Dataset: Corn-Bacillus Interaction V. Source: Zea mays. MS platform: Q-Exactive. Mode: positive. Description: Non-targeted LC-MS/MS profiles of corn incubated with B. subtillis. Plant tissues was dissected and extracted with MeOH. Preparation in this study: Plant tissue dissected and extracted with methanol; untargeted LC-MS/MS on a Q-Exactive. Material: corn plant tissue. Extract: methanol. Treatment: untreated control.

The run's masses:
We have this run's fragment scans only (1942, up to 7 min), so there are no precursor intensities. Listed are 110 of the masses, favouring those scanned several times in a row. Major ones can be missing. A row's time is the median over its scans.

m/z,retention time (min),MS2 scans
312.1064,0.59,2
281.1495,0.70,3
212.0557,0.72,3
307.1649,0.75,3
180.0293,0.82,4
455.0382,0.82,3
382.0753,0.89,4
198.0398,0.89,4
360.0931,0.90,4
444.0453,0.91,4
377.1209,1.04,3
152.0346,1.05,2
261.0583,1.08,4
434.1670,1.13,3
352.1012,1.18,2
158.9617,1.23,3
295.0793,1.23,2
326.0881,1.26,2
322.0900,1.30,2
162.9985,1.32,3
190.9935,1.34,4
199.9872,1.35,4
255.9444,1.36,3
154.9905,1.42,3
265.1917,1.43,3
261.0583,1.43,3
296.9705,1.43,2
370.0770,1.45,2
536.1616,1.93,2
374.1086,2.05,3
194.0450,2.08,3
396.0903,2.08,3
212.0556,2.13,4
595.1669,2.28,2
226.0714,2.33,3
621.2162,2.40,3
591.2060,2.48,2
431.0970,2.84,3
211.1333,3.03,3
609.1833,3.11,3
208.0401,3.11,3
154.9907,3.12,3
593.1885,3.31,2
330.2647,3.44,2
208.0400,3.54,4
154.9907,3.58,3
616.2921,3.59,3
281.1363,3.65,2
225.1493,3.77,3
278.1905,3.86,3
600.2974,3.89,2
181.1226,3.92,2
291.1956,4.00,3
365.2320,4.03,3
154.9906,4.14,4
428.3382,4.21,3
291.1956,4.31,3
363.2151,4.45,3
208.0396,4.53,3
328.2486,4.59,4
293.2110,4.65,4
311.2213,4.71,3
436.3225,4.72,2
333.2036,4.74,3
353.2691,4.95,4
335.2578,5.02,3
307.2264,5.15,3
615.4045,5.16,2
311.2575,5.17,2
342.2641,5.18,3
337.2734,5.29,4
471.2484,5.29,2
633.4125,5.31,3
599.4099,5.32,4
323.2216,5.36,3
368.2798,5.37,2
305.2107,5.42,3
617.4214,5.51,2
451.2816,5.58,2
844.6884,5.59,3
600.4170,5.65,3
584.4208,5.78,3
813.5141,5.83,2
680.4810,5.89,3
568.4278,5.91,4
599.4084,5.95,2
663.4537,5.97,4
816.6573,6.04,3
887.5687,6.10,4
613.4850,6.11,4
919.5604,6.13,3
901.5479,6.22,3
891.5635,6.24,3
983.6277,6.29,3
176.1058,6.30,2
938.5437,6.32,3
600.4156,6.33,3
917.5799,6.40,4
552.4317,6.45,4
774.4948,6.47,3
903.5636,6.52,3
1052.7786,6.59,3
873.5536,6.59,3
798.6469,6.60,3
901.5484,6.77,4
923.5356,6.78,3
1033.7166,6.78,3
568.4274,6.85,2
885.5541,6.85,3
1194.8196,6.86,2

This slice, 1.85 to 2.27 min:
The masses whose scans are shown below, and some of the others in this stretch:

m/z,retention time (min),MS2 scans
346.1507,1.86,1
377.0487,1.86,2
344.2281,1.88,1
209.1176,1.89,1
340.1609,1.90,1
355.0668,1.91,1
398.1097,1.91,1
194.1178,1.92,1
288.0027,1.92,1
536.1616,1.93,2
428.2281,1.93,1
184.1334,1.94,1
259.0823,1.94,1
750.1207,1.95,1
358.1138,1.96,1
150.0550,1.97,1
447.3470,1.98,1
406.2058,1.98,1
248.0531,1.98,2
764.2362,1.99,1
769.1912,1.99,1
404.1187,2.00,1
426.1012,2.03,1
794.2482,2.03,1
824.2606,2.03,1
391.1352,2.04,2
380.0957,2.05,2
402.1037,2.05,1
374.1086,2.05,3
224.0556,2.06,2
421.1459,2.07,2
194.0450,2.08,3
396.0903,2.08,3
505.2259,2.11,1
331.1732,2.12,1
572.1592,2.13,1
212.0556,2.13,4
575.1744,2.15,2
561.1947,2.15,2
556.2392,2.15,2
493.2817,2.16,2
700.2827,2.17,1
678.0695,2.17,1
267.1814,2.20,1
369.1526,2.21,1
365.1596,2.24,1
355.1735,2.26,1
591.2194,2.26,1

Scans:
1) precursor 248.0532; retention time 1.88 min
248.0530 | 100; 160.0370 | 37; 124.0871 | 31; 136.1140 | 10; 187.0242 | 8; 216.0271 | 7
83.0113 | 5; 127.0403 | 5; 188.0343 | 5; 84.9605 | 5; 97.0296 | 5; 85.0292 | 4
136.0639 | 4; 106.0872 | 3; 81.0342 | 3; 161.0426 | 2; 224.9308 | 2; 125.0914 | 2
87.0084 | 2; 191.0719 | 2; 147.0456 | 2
C10H11NNaO5+; most likely C10H11NO5 as [M+Na]+. No structure assigned. Another ion of the same compound would help confirm this.
Annotated peaks:
248.0530 C10H11NNaO5+ precursor
216.0271 C9H7NNaO4+ loss of CH4O
188.0343 C10H6NO3+
187.0242 C8H6NNaO3+•
160.0370 C7H7NNaO2+ loss of C3H4O3
127.0403 C7H6NNa+•
87.0084 C3H3O3+ loss of C7H8NNaO2
85.0292 C4H5O2+ loss of C6H6NNaO3
83.0113 C2H4NaO2+ loss of C8H7NO3
81.0342 C5H5O+ loss of C5H6NNaO4

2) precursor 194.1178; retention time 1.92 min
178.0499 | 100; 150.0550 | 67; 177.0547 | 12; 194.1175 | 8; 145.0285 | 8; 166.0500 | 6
Best ion formula, uncertain: C11H16NO2+. Much of the strong signal is not assigned to this ion.

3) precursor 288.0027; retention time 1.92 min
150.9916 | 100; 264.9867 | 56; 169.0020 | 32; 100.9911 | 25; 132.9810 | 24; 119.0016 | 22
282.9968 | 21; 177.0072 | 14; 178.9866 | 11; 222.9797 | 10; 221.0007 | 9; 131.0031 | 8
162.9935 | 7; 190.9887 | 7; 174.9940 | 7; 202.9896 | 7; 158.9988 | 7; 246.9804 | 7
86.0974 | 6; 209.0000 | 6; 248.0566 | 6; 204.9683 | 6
Reads as calcium adduct ion (CaC9H9N2O5Na+).

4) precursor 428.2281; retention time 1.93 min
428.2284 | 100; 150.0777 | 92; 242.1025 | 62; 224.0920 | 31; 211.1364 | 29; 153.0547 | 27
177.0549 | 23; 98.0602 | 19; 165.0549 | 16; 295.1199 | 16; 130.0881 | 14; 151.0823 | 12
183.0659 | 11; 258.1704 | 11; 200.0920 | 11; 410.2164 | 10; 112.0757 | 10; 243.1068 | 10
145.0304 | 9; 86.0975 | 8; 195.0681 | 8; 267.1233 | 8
Mass differences fit H2O to 410.2164. Small ions: 153.0547 C8H9O3+, 150.0777 C6H8N5+, 112.0757 C6H10NO+, 98.0602 C5H8NO+. No confident formula. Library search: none.

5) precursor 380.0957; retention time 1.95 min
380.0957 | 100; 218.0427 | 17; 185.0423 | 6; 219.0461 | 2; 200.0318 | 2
[M+Na]+ of C15H19NO9; probably HMBOA + O-Hex, COc1ccc2c(c1)OC(OC1OC(CO)C(O)C(O)C1O)C(=O)N2 or a near isomer.
Annotated peaks:
380.0957 C15H19NNaO9+ precursor
218.0427 C9H9NNaO4+ loss of C6H10O5
200.0318 C9H7NNaO3+ loss of C6H12O6
185.0423 C6H10NaO5+ loss of C9H9NO4

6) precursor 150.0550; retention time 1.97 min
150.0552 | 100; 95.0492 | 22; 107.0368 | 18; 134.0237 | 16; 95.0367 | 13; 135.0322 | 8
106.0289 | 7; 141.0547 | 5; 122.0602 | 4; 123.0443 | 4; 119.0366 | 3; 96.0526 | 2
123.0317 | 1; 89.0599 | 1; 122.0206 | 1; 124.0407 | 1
Ion formula C8H8NO2+; adduct and structure open.
Annotated peaks:
150.0552 C8H8NO2+ precursor
135.0322 C7H5NO2+•
134.0237 C7H4NO2+ loss of CH4
123.0443 C7H7O2+ loss of HCN
122.0602 C7H8NO+ loss of CO
119.0366 C7H5NO+•
107.0368 C6H5NO+•
106.0289 C6H4NO+ loss of C2H4O
95.0492 C6H7O+ loss of C2HNO
95.0367 C5H5NO+•

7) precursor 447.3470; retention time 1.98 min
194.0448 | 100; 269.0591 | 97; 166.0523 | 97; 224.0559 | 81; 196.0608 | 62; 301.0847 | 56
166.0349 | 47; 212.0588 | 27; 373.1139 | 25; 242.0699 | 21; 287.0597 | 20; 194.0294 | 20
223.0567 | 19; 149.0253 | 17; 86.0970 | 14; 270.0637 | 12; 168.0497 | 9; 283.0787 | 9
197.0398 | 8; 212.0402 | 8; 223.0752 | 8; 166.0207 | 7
Small ions: 86.0970 C5H12N+. No confident formula. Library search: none.

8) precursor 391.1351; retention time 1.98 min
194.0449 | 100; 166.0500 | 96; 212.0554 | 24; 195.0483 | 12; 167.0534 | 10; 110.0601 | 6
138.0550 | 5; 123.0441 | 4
DIMBOA + O-Hex, COc1ccc2c(c1)OC(OC1OC(CO)C(O)C(O)C1O)C(=O)N2O or a close isomer (C15H19NO10, [M+NH4]+).
Annotated peaks:
212.0554 C9H10NO5+ loss of C6H13NO5
194.0449 C9H8NO4+ loss of C6H15NO6
166.0500 C8H8NO3+
138.0550 C7H8NO2+
123.0441 C7H7O2+
110.0601 C6H8NO+

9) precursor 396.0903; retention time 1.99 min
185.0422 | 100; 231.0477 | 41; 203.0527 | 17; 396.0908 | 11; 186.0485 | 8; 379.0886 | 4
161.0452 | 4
Comes out with scan 8, and together they fit one molecule, C15H19NO10, as [M+NH4]+ there and [M+Na]+ here. [M+Na]+ of C15H19NO10; probably DIMBOA + O-Hex, COc1ccc2c(c1)OC(OC1OC(CO)C(O)C(O)C1O)C(=O)N2O or a near isomer.
Annotated peaks:
396.0908 C15H19NNaO10+ precursor
231.0477 C7H12NaO7+ loss of C8H7NO3
203.0527 C6H12NaO6+ loss of C9H7NO4
185.0422 C6H10NaO5+
161.0452 C6H9O5+

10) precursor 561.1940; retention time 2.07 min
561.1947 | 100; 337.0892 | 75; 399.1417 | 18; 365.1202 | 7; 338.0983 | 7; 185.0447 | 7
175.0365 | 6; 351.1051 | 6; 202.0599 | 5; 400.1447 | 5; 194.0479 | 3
[M+Na]+ of C26H34O12; a weak lead is Citrusin A, COc1cc(C=CCO)ccc1OC(CO)C(O)c1ccc(OC2OC(CO)C(O)C(O)C2O)c(OC)c1 or something close to it.
Annotated peaks:
561.1947 C26H34NaO12+ precursor
399.1417 C20H24NaO7+ loss of C6H10O5
365.1202 C16H22NaO8+ loss of C10H12O4
351.1051 C15H20NaO8+
337.0892 C14H18NaO8+
185.0447 C8H9O5+
175.0365 C8H8NaO3+
Chance of each structure for C26H34O12 [M+Na]+:
Citrusin A, COc1cc(C=CCO)ccc1OC(CO)C(O)c1ccc(OC2OC(CO)C(O)C(O)C2O)c(OC)c1: 29%
COc1ccc(C=CCO)cc1OC(CO)C(O)c1ccc(OC2OC(CO)C(O)C(O)C2O)c(OC)c1: 5%
COc1cc(C2Oc3cc(CCCO)cc(OC4OC(CO)C(O)C(O)C4O)c3OC2C)cc(OC)c1O: 5%
COc1cc(OC2OC(CO)C(O)C(O)C2O)cc(C(O)C(CO)Oc2ccc(C=CCO)cc2OC)c1: 4%
not listed: 57%

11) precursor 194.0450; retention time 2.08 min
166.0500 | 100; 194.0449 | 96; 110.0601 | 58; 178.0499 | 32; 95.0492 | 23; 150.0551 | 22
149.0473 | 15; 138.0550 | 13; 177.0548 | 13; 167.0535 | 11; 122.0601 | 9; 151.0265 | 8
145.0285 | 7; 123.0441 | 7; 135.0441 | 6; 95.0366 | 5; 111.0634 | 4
Ion formula C9H8NO4+; adduct and structure open.
Annotated peaks:
194.0449 C9H8NO4+ precursor
166.0500 C8H8NO3+ loss of CO
150.0551 C8H8NO2+ loss of CO2
149.0473 C8H7NO2+•
138.0550 C7H8NO2+ loss of C2O2
135.0441 C8H7O2+ loss of CHNO2
123.0441 C7H7O2+ loss of C2HNO2
122.0601 C7H8NO+ loss of C2O3
110.0601 C6H8NO+ loss of C3O3
95.0492 C6H7O+ loss of C3HNO3

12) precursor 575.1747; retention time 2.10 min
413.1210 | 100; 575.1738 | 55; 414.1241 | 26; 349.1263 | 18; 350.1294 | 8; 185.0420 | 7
C26H32NaO13+; most likely C26H32O13 as [M+Na]+. No structure assigned.
Annotated peaks:
575.1738 C26H32NaO13+ precursor
413.1210 C20H22NaO8+ loss of C6H10O5
349.1263 C16H22NaO7+
185.0420 C6H10NaO5+

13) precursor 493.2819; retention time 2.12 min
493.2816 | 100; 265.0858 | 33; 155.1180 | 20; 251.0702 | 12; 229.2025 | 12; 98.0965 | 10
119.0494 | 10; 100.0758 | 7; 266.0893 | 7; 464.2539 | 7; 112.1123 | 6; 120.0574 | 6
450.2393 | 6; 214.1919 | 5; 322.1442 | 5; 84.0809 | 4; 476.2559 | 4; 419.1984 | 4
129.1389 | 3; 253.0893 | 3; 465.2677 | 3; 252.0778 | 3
[M+H]+ of C28H36N4O4; a weak lead is O=C1C2c3cc(ccc3OC2c2ccc(O)cc2)C2CC(O)=NCCCN1CCCCNCCCN2 or something close to it.
Annotated peaks:
493.2816 C28H37N4O4+ precursor
476.2559 C28H34N3O4+ loss of NH3
464.2539 C27H34N3O4+ loss of CH3N
450.2393 C26H32N3O4+ loss of C2H5N
419.1984 C25H27N2O4+ loss of C3H10N2
322.1442 C20H20NO3+ loss of C8H17N3O
265.0858 C17H13O3+
252.0778 C14H10N3O2+
251.0702 C16H11O3+
229.2025 C11H25N4O+
214.1919 C11H24N3O+
155.1180 C8H15N2O+
129.1389 C7H17N2+
120.0574 C8H8O+•
119.0494 C8H7O+
112.1123 C7H14N+
100.0758 C5H10NO+
98.0965 C6H12N+
84.0809 C5H10N+
Chance of each structure for C28H36N4O4 [M+H]+:
O=C1C2c3cc(ccc3OC2c2ccc(O)cc2)C2CC(O)=NCCCN1CCCCNCCCN2: 35%
O=C1CC2NCCCNCCCCN(CCCN1)C(=O)C=Cc1ccc(O)c(c1)Oc1ccc2cc1: 12%
O=C1CC2NCCCNCCCCN(CCCN1)C(=O)C1c3c(cccc32)OC1c1ccc(O)cc1: 11%
O=C1CC2NCCCCNCCCN(CCCN1)C(=O)C1c3cc2ccc3OC1c1ccc(O)cc1: 6%
not listed: 36%

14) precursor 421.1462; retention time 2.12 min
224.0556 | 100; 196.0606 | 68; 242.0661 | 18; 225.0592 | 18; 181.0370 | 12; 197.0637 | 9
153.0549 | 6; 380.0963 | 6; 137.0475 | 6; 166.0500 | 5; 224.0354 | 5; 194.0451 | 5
[M+NH4]+ of C16H21NO11; probably COc1ccc2c(c1OC)OC(OC1OC(CO)C(O)C(O)C1O)C(=O)N2O or a near isomer. Likely class: Organooxygen compounds.
Annotated peaks:
242.0661 C10H12NO6+ loss of C6H13NO5
224.0556 C10H10NO5+ loss of C6H15NO6
196.0606 C9H10NO4+
194.0451 C9H8NO4+
181.0370 C8H7NO4+•
166.0500 C8H8NO3+
153.0549 C8H9O3+

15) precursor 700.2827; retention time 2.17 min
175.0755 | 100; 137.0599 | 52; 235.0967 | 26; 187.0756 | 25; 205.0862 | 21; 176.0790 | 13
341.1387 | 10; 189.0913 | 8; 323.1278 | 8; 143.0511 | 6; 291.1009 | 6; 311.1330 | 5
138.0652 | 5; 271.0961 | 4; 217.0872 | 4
Neutral formula C32H42O16 ([M+NH4]+); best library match Pinoresinol diglucoside, SMILES C1(O)C(Oc2ccc(C3OCC4C(c5ccc(OC6OC(CO)C(O)C(O)C6O)c(OC)c5)OCC34)cc2OC)OC(CO)C(O)C1O. A positional isomer or stereoisomer could give the same spectrum.
Annotated peaks:
341.1387 C20H21O5+
323.1278 C20H19O4+
311.1330 C12H23O9+
291.1009 C19H15O3+
271.0961 C16H15O4+
235.0967 C13H15O4+
217.0872 C13H13O3+
205.0862 C12H13O3+
189.0913 C12H13O2+
187.0756 C12H11O2+
175.0755 C11H11O2+
137.0599 C8H9O2+

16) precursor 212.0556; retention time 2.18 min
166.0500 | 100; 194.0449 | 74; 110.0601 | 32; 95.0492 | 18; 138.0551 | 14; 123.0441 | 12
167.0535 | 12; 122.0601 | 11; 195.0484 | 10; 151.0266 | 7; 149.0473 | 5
Likely DIMBOA, COc1ccc2c(c1)OC(O)C(=O)N2O (C9H9NO5, [M+H]+).
Annotated peaks:
194.0449 C9H8NO4+ loss of H2O
166.0500 C8H8NO3+ loss of CH2O2
138.0551 C7H8NO2+ loss of C2H2O3
123.0441 C7H7O2+ loss of C2H3NO3
122.0601 C7H8NO+ loss of C2H2O4
110.0601 C6H8NO+ loss of C3H2O4
95.0492 C6H7O+ loss of C3H3NO4
Chance of each structure for C9H9NO5 [M+H]+:
DIMBOA, COc1ccc2c(c1)OC(O)C(=O)N2O: 80%
not listed: 20%

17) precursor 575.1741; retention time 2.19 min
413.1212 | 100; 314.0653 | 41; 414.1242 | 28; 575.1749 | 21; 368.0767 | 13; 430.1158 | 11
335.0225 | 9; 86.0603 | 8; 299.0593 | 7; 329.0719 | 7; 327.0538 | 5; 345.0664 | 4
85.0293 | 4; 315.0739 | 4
C26H32NaO13+; most likely C26H32O13 as [M+Na]+. No structure assigned. A better scan would help confirm this.
Annotated peaks:
575.1749 C26H32NaO13+ precursor
413.1212 C20H22NaO8+ loss of C6H10O5
345.0664 C10H17O13+
335.0225 C9H12NaO12+
329.0719 C10H17O12+
327.0538 C8H16NaO12+
299.0593 C7H16NaO11+
85.0293 C4H5O2+

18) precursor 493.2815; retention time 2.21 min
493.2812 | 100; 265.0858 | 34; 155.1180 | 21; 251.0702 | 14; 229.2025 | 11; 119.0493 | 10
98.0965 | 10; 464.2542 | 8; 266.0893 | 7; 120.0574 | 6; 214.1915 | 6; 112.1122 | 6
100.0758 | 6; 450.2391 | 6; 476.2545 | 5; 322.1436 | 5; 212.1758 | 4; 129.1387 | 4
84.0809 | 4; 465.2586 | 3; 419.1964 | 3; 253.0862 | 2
[M+H]+ of C28H36N4O4; a weak lead is O=C1C2c3cc(ccc3OC2c2ccc(O)cc2)C2CC(O)=NCCCN1CCCCNCCCN2 or something close to it. Likely class: 2-arylbenzofuran flavonoids.
Annotated peaks:
493.2812 C28H37N4O4+ precursor
476.2545 C28H34N3O4+ loss of NH3
464.2542 C27H34N3O4+ loss of CH3N
450.2391 C26H32N3O4+ loss of C2H5N
419.1964 C25H27N2O4+ loss of C3H10N2
322.1436 C20H20NO3+ loss of C8H17N3O
265.0858 C17H13O3+
253.0862 C16H13O3+
251.0702 C16H11O3+
229.2025 C11H25N4O+
214.1915 C11H24N3O+
212.1758 C11H22N3O+
155.1180 C8H15N2O+
129.1387 C7H17N2+
120.0574 C8H8O+•
119.0493 C8H7O+
112.1122 C7H14N+
100.0758 C5H10NO+
98.0965 C6H12N+
84.0809 C5H10N+
Chance of each structure for C28H36N4O4 [M+H]+:
O=C1C2c3cc(ccc3OC2c2ccc(O)cc2)C2CC(O)=NCCCN1CCCCNCCCN2: 35%
O=C1CC2NCCCNCCCCN(CCCN1)C(=O)C=Cc1ccc(O)c(c1)Oc1ccc2cc1: 12%
O=C1CC2NCCCNCCCCN(CCCN1)C(=O)C1c3c(cccc32)OC1c1ccc(O)cc1: 11%
O=C1CC2NCCCCNCCCN(CCCN1)C(=O)C1c3cc2ccc3OC1c1ccc(O)cc1: 6%
not listed: 36%

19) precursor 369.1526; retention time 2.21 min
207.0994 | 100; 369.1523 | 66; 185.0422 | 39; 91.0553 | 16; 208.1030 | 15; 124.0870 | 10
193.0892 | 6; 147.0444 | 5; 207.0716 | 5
C16H26NaO8+; most likely C16H26O8 as [M+Na]+. No structure assigned.
Annotated peaks:
369.1523 C16H26NaO8+ precursor
207.0994 C10H16NaO3+ loss of C6H10O5
185.0422 C6H10NaO5+ loss of C10H16O3
147.0444 C9H7O2+
91.0553 C7H7+

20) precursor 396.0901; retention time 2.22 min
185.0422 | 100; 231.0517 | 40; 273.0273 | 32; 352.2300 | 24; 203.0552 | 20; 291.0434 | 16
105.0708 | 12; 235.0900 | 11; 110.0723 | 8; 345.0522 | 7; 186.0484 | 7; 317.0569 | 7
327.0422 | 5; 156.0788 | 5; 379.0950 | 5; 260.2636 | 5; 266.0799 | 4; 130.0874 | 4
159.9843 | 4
This mass peaks at the same time as that of scan 8, and the two masses fit one molecule, C15H19NO10, as [M+NH4]+ there and [M+Na]+ here. [M+Na]+ of C15H19NO10; a weak lead is DIMBOA + O-Hex, COc1ccc2c(c1)OC(OC1OC(CO)C(O)C(O)C1O)C(=O)N2O or something close to it. A better scan would help confirm this.
Annotated peaks:
273.0273 C13H7NO6+•
231.0517 C12H9NO4+•
203.0552 C8H11O6+ loss of C7H8NNaO4
185.0422 C6H10NaO5+
156.0788 C9H11NNa+
105.0708 C8H9+

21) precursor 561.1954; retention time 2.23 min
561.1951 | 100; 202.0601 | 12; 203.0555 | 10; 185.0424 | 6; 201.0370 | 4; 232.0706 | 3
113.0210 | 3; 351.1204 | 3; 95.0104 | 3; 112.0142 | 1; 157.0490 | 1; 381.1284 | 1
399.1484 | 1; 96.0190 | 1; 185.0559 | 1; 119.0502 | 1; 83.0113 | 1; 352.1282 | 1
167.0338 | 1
[M+Na]+ of C26H34O12; a weak lead is COc1cc(C(OC2OC(CO)C(O)C(O)C2O)C(CO)Oc2ccc(C=CCO)cc2OC)ccc1O or something close to it.
Annotated peaks:
561.1951 C26H34NaO12+ precursor
351.1204 C19H20NaO5+
232.0706 C11H13NaO4+•
203.0555 C8H11O6+
202.0601 C10H11NaO3+•
201.0370 C6H10NaO6+
185.0424 C6H10NaO5+
167.0338 C8H7O4+
157.0490 C7H9O4+
119.0502 C8H7O+
113.0210 C3H6NaO3+
95.0104 C3H4NaO2+
83.0113 C2H4NaO2+
Chance of each structure for C26H34O12 [M+Na]+:
COc1cc(C(OC2OC(CO)C(O)C(O)C2O)C(CO)Oc2ccc(C=CCO)cc2OC)ccc1O: 23%
COc1ccc(C(OC2OC(CO)C(O)C(O)C2O)C(CO)Oc2ccc(C=CCO)cc2OC)cc1O: 10%
Citrusin A, COc1cc(C=CCO)ccc1OC(CO)C(O)c1ccc(OC2OC(CO)C(O)C(O)C2O)c(OC)c1: 6%
COc1cc(C(O)C(COC2OC(CO)C(O)C(O)C2O)Oc2ccc(C=CCO)cc2OC)ccc1O: 5%
not listed: 56%

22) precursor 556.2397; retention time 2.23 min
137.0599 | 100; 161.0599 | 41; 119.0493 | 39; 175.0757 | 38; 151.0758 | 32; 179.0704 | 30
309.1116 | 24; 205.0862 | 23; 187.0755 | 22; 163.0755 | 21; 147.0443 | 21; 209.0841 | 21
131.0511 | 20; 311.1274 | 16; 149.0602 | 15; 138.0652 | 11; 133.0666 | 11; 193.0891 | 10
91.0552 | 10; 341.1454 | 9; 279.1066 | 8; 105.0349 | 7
Comes out with scan 10, and together they fit one molecule, C26H34O12, as [M+Na]+ there and [M+NH4]+ here. The ion is then C26H38NO12+.
Annotated peaks:
341.1454 C13H25O10+
279.1066 C11H19O8+
209.0841 C14H11NO+•
205.0862 C12H13O3+
193.0891 C14H11N+•
187.0755 C12H11O2+
179.0704 C10H11O3+
175.0757 C11H11O2+
163.0755 C10H11O2+
161.0599 C10H9O2+
151.0758 C9H11O2+
149.0602 C9H9O2+
147.0443 C9H7O2+
137.0599 C8H9O2+
119.0493 C8H7O+
91.0552 C7H7+

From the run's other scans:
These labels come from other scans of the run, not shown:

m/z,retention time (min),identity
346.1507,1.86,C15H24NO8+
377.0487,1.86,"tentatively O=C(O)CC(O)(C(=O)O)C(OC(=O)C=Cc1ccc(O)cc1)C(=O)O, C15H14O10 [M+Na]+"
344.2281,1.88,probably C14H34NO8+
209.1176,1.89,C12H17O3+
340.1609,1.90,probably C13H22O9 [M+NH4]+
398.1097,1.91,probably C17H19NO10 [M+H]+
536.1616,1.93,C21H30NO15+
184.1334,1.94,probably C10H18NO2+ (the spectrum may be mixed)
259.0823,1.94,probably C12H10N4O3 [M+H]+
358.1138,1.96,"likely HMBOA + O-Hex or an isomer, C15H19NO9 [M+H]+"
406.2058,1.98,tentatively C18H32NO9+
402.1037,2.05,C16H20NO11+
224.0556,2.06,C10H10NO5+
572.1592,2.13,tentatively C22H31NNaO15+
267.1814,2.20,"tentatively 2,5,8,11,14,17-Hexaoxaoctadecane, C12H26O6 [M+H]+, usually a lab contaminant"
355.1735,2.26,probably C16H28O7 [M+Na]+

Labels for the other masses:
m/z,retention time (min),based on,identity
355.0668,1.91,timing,probably [M+H]+ of the molecule that gives 377.0487 (C15H14O10)
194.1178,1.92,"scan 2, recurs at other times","tentatively C11H16NO2+ (the spectrum may be mixed) (perhaps background, or a peak's tail)"
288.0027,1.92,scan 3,probably a calcium adduct ion
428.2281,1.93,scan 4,unassigned
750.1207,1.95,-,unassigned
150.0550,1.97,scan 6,C8H8NO2+
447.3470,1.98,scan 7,unassigned
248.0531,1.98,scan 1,probably C10H11NO5 [M+Na]+
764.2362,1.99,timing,probably [2M+NH4]+ of the molecule that gives 391.1352 (DIMBOA + O-Hex or an isomer)
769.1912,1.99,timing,probably [2M+Na]+ of the molecule that gives 391.1352 (DIMBOA + O-Hex or an isomer)
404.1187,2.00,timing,probably [M+H]+ of the molecule that gives 421.1459 (C16H21NO11)
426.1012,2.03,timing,probably [M+Na]+ of the molecule that gives 421.1459 (C16H21NO11)
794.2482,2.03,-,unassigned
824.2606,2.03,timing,probably [2M+NH4]+ of the molecule that gives 421.1459 (C16H21NO11)
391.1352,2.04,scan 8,"DIMBOA + O-Hex or an isomer, C15H19NO10 [M+NH4]+"
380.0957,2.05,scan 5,"likely HMBOA + O-Hex or an isomer, C15H19NO9 [M+Na]+"
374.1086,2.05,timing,probably [M+H]+ of the molecule that gives 391.1352 (DIMBOA + O-Hex or an isomer)
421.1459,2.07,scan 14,"likely COc1ccc2c(c1OC)OC(OC1OC(CO)C(O)C(O)C1O)C(=O)N2O or an isomer, C16H21NO11 [M+NH4]+"
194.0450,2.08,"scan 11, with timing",probably [M+H-H2O]+ of the molecule that gives 212.0556 (likely DIMBOA)
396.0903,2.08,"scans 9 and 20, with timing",probably [M+Na]+ of the molecule that gives 391.1352 (DIMBOA + O-Hex or an isomer)
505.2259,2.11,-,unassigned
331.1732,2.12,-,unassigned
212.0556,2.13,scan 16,"likely DIMBOA, C9H9NO5 [M+H]+"
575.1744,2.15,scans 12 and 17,probably C26H32O13 [M+Na]+
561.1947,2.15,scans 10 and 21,"tentatively Citrusin A or an isomer, C26H34O12 [M+Na]+"
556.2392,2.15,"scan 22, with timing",probably [M+NH4]+ of the molecule that gives 561.1947 (tentatively Citrusin A or an isomer)
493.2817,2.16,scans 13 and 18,"tentatively O=C1C2c3cc(ccc3OC2c2ccc(O)cc2)C2CC(O)=NCCCN1CCCCNCCCN2 or an isomer, C28H36N4O4 [M+H]+"
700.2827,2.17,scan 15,"putatively Pinoresinol diglucoside or an isomer, C32H42O16 [M+NH4]+"
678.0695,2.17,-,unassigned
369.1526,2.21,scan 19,probably C16H26O8 [M+Na]+
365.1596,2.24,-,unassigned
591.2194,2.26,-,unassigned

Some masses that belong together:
- At 1.86 min, 2 masses probably come from one molecule, tentatively O=C(O)CC(O)(C(=O)O)C(OC(=O)C=Cc1ccc(O)cc1)C(=O)O (C15H14O10): 377.0487 [M+Na]+ and 355.0668 [M+H]+.
- At 2.04 min, 5 masses probably come from one molecule, DIMBOA + O-Hex or an isomer (C15H19NO10): 391.1352 [M+NH4]+, 374.1086 [M+H]+, 396.0903 [M+Na]+, 769.1912 [2M+Na]+ and 764.2362 [2M+NH4]+.
- At 2.07 min, 4 masses probably come from one molecule, likely COc1ccc2c(c1OC)OC(OC1OC(CO)C(O)C(O)C1O)C(=O)N2O or an isomer (C16H21NO11): 421.1459 [M+NH4]+, 404.1187 [M+H]+, 426.1012 [M+Na]+ and 824.2606 [2M+NH4]+.
- At 2.13 min, 2 masses probably come from one molecule, likely DIMBOA (C9H9NO5): 212.0556 [M+H]+ and 194.0450 [M+H-H2O]+.
- At 2.15 min, 2 masses probably come from one molecule, tentatively Citrusin A or an isomer (C26H34O12): 561.1947 [M+Na]+ and 556.2392 [M+NH4]+.